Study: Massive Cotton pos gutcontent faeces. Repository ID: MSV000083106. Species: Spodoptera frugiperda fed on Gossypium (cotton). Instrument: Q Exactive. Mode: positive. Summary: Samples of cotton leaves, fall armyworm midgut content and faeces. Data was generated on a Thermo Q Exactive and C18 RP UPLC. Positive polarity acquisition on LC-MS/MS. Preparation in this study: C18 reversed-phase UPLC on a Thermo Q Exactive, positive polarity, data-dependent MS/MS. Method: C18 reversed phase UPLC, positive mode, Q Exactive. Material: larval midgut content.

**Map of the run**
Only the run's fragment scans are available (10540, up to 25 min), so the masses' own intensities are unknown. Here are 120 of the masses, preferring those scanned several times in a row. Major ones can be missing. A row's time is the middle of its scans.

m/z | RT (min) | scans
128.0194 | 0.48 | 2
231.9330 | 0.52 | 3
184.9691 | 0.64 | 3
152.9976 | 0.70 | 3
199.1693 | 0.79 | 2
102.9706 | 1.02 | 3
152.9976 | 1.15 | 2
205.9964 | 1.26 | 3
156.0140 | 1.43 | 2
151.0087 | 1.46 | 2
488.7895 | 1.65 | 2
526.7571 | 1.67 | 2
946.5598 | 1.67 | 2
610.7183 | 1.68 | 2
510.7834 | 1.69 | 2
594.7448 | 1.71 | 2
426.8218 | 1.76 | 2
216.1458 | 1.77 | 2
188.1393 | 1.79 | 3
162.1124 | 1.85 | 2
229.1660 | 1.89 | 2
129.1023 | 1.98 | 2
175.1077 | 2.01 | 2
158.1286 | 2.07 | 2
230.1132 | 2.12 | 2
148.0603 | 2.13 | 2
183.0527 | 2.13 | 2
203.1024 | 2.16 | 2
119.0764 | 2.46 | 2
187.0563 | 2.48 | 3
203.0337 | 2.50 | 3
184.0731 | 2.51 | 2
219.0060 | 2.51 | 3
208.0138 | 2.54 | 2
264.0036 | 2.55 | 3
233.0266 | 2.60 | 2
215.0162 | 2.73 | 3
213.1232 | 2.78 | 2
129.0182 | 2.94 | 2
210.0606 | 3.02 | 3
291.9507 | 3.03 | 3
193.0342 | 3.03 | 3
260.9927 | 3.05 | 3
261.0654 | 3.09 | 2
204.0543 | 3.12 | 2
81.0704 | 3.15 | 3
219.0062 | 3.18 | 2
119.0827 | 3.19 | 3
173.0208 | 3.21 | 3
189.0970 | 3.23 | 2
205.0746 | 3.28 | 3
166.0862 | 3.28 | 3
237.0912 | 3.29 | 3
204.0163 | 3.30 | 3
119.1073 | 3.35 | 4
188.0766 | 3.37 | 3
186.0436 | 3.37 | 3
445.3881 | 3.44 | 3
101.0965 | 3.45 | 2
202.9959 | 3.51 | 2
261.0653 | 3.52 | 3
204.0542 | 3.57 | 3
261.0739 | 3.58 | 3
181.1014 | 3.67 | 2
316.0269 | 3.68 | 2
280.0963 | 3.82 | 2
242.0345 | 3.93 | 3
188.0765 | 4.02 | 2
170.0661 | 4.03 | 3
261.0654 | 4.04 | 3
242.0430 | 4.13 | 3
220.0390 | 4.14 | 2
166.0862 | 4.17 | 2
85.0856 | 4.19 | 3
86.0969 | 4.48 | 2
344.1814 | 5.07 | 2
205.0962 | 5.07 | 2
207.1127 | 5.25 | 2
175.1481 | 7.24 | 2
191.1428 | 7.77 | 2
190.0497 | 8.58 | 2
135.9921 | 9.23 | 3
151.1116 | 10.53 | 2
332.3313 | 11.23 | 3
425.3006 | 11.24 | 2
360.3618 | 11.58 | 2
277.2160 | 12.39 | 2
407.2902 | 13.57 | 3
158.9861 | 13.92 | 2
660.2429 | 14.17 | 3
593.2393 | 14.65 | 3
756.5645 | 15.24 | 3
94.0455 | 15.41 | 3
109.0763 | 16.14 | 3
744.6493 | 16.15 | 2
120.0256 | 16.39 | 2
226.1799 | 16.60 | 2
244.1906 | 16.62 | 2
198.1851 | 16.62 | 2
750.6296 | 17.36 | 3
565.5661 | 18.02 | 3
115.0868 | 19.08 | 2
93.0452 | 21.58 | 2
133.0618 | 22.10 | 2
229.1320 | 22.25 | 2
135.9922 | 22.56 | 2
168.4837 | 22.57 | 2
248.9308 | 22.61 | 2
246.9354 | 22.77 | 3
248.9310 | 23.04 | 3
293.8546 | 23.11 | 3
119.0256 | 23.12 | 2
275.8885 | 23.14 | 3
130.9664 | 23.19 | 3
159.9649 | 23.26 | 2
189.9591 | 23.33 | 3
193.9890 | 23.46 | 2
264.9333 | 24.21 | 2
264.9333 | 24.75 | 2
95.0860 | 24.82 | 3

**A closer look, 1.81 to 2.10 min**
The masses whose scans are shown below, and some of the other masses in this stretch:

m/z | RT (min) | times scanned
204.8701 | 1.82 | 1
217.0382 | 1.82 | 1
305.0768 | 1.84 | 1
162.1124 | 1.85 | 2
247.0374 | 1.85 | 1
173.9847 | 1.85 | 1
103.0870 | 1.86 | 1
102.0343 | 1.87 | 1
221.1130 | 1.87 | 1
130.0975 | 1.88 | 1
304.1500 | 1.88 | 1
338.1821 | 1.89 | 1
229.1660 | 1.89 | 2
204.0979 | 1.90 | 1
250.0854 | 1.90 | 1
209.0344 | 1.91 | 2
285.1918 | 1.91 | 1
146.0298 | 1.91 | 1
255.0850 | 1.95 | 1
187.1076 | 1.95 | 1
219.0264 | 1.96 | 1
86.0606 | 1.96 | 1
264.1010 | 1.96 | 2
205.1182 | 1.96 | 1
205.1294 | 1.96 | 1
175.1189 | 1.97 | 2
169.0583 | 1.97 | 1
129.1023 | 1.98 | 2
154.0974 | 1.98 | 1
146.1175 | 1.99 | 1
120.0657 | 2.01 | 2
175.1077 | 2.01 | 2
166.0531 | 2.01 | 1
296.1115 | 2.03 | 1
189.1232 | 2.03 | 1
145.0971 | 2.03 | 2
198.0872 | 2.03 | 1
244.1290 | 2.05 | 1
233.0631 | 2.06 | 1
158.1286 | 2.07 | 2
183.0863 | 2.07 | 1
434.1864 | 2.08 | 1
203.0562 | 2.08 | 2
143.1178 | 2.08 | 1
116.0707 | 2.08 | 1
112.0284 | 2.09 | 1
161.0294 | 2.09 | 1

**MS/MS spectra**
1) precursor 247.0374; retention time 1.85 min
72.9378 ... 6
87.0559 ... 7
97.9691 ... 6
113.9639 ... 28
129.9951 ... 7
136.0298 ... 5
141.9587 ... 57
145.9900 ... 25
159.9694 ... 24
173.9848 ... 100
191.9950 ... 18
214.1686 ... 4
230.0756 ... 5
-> Reads as inorganic or metal-containing ion. (p = 0.80)

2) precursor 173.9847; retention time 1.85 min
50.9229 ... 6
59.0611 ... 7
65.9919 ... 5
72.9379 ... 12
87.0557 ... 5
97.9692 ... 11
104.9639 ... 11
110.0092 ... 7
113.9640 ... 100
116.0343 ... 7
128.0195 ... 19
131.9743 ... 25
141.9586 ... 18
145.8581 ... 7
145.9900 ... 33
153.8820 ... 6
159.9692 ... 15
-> Reads as inorganic or metal-containing ion. (p = 0.80)

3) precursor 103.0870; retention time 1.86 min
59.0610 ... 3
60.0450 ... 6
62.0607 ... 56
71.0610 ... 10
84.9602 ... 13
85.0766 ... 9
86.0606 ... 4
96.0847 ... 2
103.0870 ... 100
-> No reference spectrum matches. Formula: undetermined. Losses from the precursor: H2O to 85.0766, CH4O to 71.0610. By mass alone: 86.0606 C4H8NO+, 85.0766 C4H9N2+, 71.0610 C3H7N2+, 62.0607 C2H8NO+, 60.0450 C2H6NO+, 59.0610 C2H7N2+.

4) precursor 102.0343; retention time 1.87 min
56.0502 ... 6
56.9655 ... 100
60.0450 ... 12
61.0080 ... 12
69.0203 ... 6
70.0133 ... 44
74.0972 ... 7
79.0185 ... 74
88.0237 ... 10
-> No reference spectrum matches. Formula: undetermined.

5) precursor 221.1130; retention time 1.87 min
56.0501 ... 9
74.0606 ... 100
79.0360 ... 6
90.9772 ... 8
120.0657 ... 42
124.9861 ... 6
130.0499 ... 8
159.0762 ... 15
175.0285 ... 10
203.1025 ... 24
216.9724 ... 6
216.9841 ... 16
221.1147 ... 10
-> [M+H]+ of C8H16N2O5; a weak lead is threonyl-threonine, CC(O)C(N)C(=O)NC(C(=O)O)C(C)O or something close to it. (p = 0.50).
Peaks: m/z 221.1147 precursor; m/z 203.1025 C8H15N2O4+ (H2O lost); m/z 159.0762 C6H11N2O3+ (C2H6O2 lost); m/z 130.0499 C5H8NO3+ (C3H9NO2 lost); m/z 120.0657 C4H10NO3+; m/z 74.0606 C3H8NO+; m/z 56.0501 C3H6N+
Candidates for C8H16N2O5 [M+H]+, with the chance of each: threonyl-threonine, CC(O)C(N)C(=O)NC(C(=O)O)C(C)O (0.37); CC(O)C(N)C(=O)OC(C)C(N)C(=O)O (0.03); not listed (0.60)

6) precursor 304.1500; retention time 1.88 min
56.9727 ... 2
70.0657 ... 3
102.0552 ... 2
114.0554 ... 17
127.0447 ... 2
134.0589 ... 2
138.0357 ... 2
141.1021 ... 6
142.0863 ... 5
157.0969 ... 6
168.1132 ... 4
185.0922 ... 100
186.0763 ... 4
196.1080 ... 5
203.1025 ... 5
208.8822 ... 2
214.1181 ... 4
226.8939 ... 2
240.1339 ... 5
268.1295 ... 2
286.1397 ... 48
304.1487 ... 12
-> [M+H]+ of C12H21N3O6, probably Nicotianamine, NC(CCNC(CCN1CCC1C(=O)O)C(=O)O)C(=O)O. (p = 0.75).
Peaks: m/z 304.1487 precursor; m/z 286.1397 C12H20N3O5+ (H2O lost); m/z 203.1025 C8H15N2O4+; m/z 196.1080 C9H14N3O2+; m/z 186.0763 C8H12NO4+ (piece *C(CCN1CCC1C(=O)O)C(=O)O); m/z 185.0922 C8H13N2O3+; m/z 157.0969 C7H13N2O2+; m/z 142.0863 C7H12NO2+; m/z 141.1021 C7H13N2O+; m/z 114.0554 C5H8NO2+ (piece *CN1CCC1C(=O)O)
Candidates for C12H21N3O6 [M+H]+, with the chance of each: Nicotianamine, NC(CCNC(CCN1CCC1C(=O)O)C(=O)O)C(=O)O (0.75); not listed (0.25)

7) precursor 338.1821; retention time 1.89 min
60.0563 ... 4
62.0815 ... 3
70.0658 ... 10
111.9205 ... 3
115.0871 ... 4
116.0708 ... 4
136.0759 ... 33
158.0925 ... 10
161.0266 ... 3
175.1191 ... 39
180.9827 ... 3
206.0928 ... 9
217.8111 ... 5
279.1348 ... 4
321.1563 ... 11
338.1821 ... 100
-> [M+H]+ of C15H23N5O4; a weak lead is Kyotorphin, N=C(N)NCCCC(NC(=O)C(N)Cc1ccc(O)cc1)C(=O)O or something close to it. (p = 0.53).
Peaks: m/z 338.1821 precursor; m/z 321.1563 C15H21N4O4+ (NH3 lost); m/z 279.1348 C14H19N2O4+ (CH5N3 lost); m/z 206.0928 C10H12N3O2+; m/z 175.1191 C6H15N4O2+; m/z 158.0925 C6H12N3O2+; m/z 136.0759 C8H10NO+; m/z 116.0708 C5H10NO2+; m/z 115.0871 C5H11N2O+; m/z 70.0658 C4H8N+
Candidates for C15H23N5O4 [M+H]+, with the chance of each: Kyotorphin, N=C(N)NCCCC(NC(=O)C(N)Cc1ccc(O)cc1)C(=O)O (0.47); not listed (0.53)

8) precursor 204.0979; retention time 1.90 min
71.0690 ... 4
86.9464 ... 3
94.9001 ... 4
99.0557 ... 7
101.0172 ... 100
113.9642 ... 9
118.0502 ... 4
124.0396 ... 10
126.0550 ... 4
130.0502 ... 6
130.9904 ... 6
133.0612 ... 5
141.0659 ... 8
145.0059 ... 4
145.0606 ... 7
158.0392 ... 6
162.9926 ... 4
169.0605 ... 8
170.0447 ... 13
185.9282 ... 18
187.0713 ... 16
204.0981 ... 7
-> C7H14N3O4+; most likely C7H13N3O4 as [M+H]+. No structure assigned. Some main peaks are unassigned, so the spectrum may be mixed.

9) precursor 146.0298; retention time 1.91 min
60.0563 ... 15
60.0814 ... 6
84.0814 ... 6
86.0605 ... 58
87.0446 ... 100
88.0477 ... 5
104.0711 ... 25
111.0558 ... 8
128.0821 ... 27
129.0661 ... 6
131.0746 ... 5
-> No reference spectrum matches. Formula: undetermined.

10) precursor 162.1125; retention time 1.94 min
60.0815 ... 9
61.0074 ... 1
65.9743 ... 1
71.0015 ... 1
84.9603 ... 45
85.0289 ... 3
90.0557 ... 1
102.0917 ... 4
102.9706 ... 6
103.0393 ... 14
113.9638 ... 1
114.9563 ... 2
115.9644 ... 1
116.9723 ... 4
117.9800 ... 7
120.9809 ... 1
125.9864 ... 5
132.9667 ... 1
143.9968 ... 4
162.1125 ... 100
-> Composition C7H16NO3+; not identified further.

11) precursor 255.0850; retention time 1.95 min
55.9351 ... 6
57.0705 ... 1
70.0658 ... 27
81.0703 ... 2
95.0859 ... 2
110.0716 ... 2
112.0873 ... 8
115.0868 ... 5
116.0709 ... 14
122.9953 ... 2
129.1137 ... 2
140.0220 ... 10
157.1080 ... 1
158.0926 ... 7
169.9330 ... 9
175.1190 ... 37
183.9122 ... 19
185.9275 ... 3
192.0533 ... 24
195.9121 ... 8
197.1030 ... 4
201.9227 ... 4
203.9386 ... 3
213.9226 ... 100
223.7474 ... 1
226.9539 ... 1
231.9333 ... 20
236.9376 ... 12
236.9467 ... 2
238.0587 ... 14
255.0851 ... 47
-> Composition C6H16N4O5P+; not identified further.

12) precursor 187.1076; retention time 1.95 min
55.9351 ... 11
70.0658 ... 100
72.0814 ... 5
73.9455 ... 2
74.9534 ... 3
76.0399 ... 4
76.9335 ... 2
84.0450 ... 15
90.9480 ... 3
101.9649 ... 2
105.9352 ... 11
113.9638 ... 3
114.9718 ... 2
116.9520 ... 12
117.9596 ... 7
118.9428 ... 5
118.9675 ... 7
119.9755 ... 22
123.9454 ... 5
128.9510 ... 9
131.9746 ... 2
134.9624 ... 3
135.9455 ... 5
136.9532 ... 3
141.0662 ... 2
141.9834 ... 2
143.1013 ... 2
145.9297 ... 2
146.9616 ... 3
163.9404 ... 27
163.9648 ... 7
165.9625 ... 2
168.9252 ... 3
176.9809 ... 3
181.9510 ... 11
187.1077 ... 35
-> Tentative composition C8H15N2O3+. (p = 0.63).
Peaks: m/z 187.1077 precursor; m/z 84.0450 C4H6NO+; m/z 72.0814 C4H10N+; m/z 70.0658 C4H8N+

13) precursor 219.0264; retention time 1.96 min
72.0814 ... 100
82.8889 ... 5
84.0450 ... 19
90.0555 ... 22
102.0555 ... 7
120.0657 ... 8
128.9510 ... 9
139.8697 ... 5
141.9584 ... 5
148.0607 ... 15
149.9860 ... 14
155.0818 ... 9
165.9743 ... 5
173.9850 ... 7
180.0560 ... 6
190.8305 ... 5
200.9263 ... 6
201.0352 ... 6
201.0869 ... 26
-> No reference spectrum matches. Formula: undetermined. By mass alone: 102.0555 C4H8NO2+, 90.0555 C3H8NO2+, 84.0450 C4H6NO+.

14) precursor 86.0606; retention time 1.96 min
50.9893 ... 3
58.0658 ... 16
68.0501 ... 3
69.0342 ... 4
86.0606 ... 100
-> C4H8NO+; most likely C4H7NO as [M+H]+. No structure assigned. (p = 0.84).
Peaks: m/z 86.0606 precursor; m/z 69.0342 C4H5O+ (NH3 lost); m/z 68.0501 C4H6N+ (H2O lost); m/z 58.0658 C3H8N+ (CO lost)
Candidates for C4H7NO [M+H]+, with the chance of each: Methacrylamide, C=C(C)C(N)=O (0.23); 3-aminobut-3-en-2-one, C=C(N)C(C)=O (0.03); not listed (0.74)

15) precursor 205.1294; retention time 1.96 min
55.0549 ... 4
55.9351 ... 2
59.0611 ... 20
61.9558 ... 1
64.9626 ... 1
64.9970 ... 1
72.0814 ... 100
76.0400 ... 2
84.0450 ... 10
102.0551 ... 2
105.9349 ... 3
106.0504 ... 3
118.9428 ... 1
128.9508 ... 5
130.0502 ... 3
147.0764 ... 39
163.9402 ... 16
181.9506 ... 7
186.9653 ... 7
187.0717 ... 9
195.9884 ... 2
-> Tentative composition C7H17N4O3+. (p = 0.51).
Peaks: m/z 147.0764 C5H11N2O3+ (C2H6N2 lost); m/z 84.0450 C4H6NO+; m/z 72.0814 C4H10N+; m/z 59.0611 C2H7N2+

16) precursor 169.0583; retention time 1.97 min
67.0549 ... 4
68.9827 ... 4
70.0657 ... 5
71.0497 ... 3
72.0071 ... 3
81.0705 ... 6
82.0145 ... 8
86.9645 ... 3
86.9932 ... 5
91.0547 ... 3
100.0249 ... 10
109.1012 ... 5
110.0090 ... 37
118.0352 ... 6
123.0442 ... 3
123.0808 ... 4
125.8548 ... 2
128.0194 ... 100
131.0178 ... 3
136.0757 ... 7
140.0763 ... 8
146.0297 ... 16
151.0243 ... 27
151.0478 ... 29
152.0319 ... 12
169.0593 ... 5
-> [M+Na]+ of C5H10N2O3; a weak lead is Glutamine, NC(=O)CCC(N)C(=O)O or something close to it. (p = 0.58).
Peaks: m/z 169.0593 precursor; m/z 152.0319 C5H7NNaO3+ (NH3 lost); m/z 151.0478 C5H8N2NaO2+ (H2O lost); m/z 70.0657 C4H8N+ (CH2NNaO3 lost); m/z 67.0549 C5H7+
Candidates for C5H10N2O3 [M+Na]+, with the chance of each: Glutamine, NC(=O)CCC(N)C(=O)O (0.22); Isoglutamine, NC(=O)C(N)CCC(=O)O (0.04); not listed (0.74)

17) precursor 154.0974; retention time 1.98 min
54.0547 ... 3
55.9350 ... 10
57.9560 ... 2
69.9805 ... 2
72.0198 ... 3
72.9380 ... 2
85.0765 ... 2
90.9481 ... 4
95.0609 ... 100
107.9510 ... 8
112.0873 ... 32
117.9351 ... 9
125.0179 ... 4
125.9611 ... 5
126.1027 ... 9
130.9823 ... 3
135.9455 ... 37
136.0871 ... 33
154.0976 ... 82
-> C7H12N3O+; most likely C7H11N3O as [M+H]+. No structure assigned. (p = 0.99).
Peaks: m/z 154.0976 precursor; m/z 136.0871 C7H10N3+ (H2O lost); m/z 126.1027 C6H12N3+ (CO lost); m/z 112.0873 C5H10N3+ (C2H2O lost); m/z 95.0609 C5H7N2+ (C2H5NO lost)
Candidates for C7H11N3O [M+H]+, with the chance of each: N-Acetylhistamine, CC(=O)NCCc1c[nH]cn1 (0.24); not listed (0.76)

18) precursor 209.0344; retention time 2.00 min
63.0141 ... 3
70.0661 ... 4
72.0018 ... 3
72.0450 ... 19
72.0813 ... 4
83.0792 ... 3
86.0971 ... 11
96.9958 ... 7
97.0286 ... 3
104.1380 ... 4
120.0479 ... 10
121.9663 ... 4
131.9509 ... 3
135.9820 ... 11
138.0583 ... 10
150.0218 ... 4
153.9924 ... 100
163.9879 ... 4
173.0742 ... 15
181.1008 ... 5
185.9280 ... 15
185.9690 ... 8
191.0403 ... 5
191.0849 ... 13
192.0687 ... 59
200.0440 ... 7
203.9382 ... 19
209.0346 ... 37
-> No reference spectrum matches. Formula: undetermined. By mass alone: 72.0450 C3H6NO+.

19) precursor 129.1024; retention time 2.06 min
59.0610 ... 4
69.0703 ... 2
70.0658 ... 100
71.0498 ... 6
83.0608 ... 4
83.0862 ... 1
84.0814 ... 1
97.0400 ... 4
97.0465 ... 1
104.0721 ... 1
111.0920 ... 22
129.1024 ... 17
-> C6H13N2O+; most likely C6H12N2O as [M+H]+. No structure assigned. (p = 0.76).
Peaks: m/z 129.1024 precursor; m/z 111.0920 C6H11N2+ (H2O lost); m/z 71.0498 C4H7O+ (C2H6N2 lost); m/z 70.0658 C4H8N+ (C2H5NO lost); m/z 59.0610 C2H7N2+ (C4H6O lost)

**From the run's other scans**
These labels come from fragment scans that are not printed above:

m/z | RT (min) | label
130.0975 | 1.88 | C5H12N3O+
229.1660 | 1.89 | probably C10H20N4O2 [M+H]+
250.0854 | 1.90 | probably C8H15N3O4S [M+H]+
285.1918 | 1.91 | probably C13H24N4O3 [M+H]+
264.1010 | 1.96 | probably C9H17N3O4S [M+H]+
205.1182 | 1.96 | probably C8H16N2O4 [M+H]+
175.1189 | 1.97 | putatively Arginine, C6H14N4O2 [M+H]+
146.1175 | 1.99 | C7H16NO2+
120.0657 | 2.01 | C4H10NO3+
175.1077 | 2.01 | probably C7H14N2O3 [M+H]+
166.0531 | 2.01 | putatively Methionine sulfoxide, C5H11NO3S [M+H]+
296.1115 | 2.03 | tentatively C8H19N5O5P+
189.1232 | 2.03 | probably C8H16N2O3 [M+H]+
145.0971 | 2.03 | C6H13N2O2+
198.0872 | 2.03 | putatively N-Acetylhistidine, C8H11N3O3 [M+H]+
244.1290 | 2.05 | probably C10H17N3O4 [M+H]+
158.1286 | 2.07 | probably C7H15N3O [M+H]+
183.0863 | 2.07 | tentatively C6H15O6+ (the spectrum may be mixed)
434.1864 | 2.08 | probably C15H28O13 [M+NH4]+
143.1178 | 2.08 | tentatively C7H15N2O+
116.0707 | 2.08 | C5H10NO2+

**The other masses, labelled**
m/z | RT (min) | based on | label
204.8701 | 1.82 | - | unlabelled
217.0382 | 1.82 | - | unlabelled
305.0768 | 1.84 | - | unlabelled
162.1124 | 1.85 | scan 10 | probably C7H16NO3+
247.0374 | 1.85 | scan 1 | probably an inorganic or metal-containing ion
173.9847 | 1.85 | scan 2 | probably an inorganic or metal-containing ion
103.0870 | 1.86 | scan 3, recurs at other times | unlabelled (perhaps background, or a peak's tail)
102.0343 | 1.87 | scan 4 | unlabelled
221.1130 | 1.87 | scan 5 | tentatively threonyl-threonine or an isomer, C8H16N2O5 [M+H]+
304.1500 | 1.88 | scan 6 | likely Nicotianamine, C12H21N3O6 [M+H]+
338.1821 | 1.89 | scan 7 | tentatively Kyotorphin or an isomer, C15H23N5O4 [M+H]+
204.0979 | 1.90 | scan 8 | probably C7H13N3O4 [M+H]+ (the spectrum may be mixed)
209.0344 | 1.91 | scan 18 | unlabelled
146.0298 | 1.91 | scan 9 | unlabelled
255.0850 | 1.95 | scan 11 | probably C6H16N4O5P+
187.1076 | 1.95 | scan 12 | tentatively C8H15N2O3+
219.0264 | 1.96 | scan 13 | unlabelled
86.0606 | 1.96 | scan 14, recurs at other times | probably C4H7NO [M+H]+ (perhaps background, or a peak's tail)
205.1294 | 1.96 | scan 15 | tentatively C7H17N4O3+
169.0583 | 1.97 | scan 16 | tentatively Glutamine or an isomer, C5H10N2O3 [M+Na]+
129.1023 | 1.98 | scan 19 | probably C6H12N2O [M+H]+
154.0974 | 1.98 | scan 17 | probably C7H11N3O [M+H]+
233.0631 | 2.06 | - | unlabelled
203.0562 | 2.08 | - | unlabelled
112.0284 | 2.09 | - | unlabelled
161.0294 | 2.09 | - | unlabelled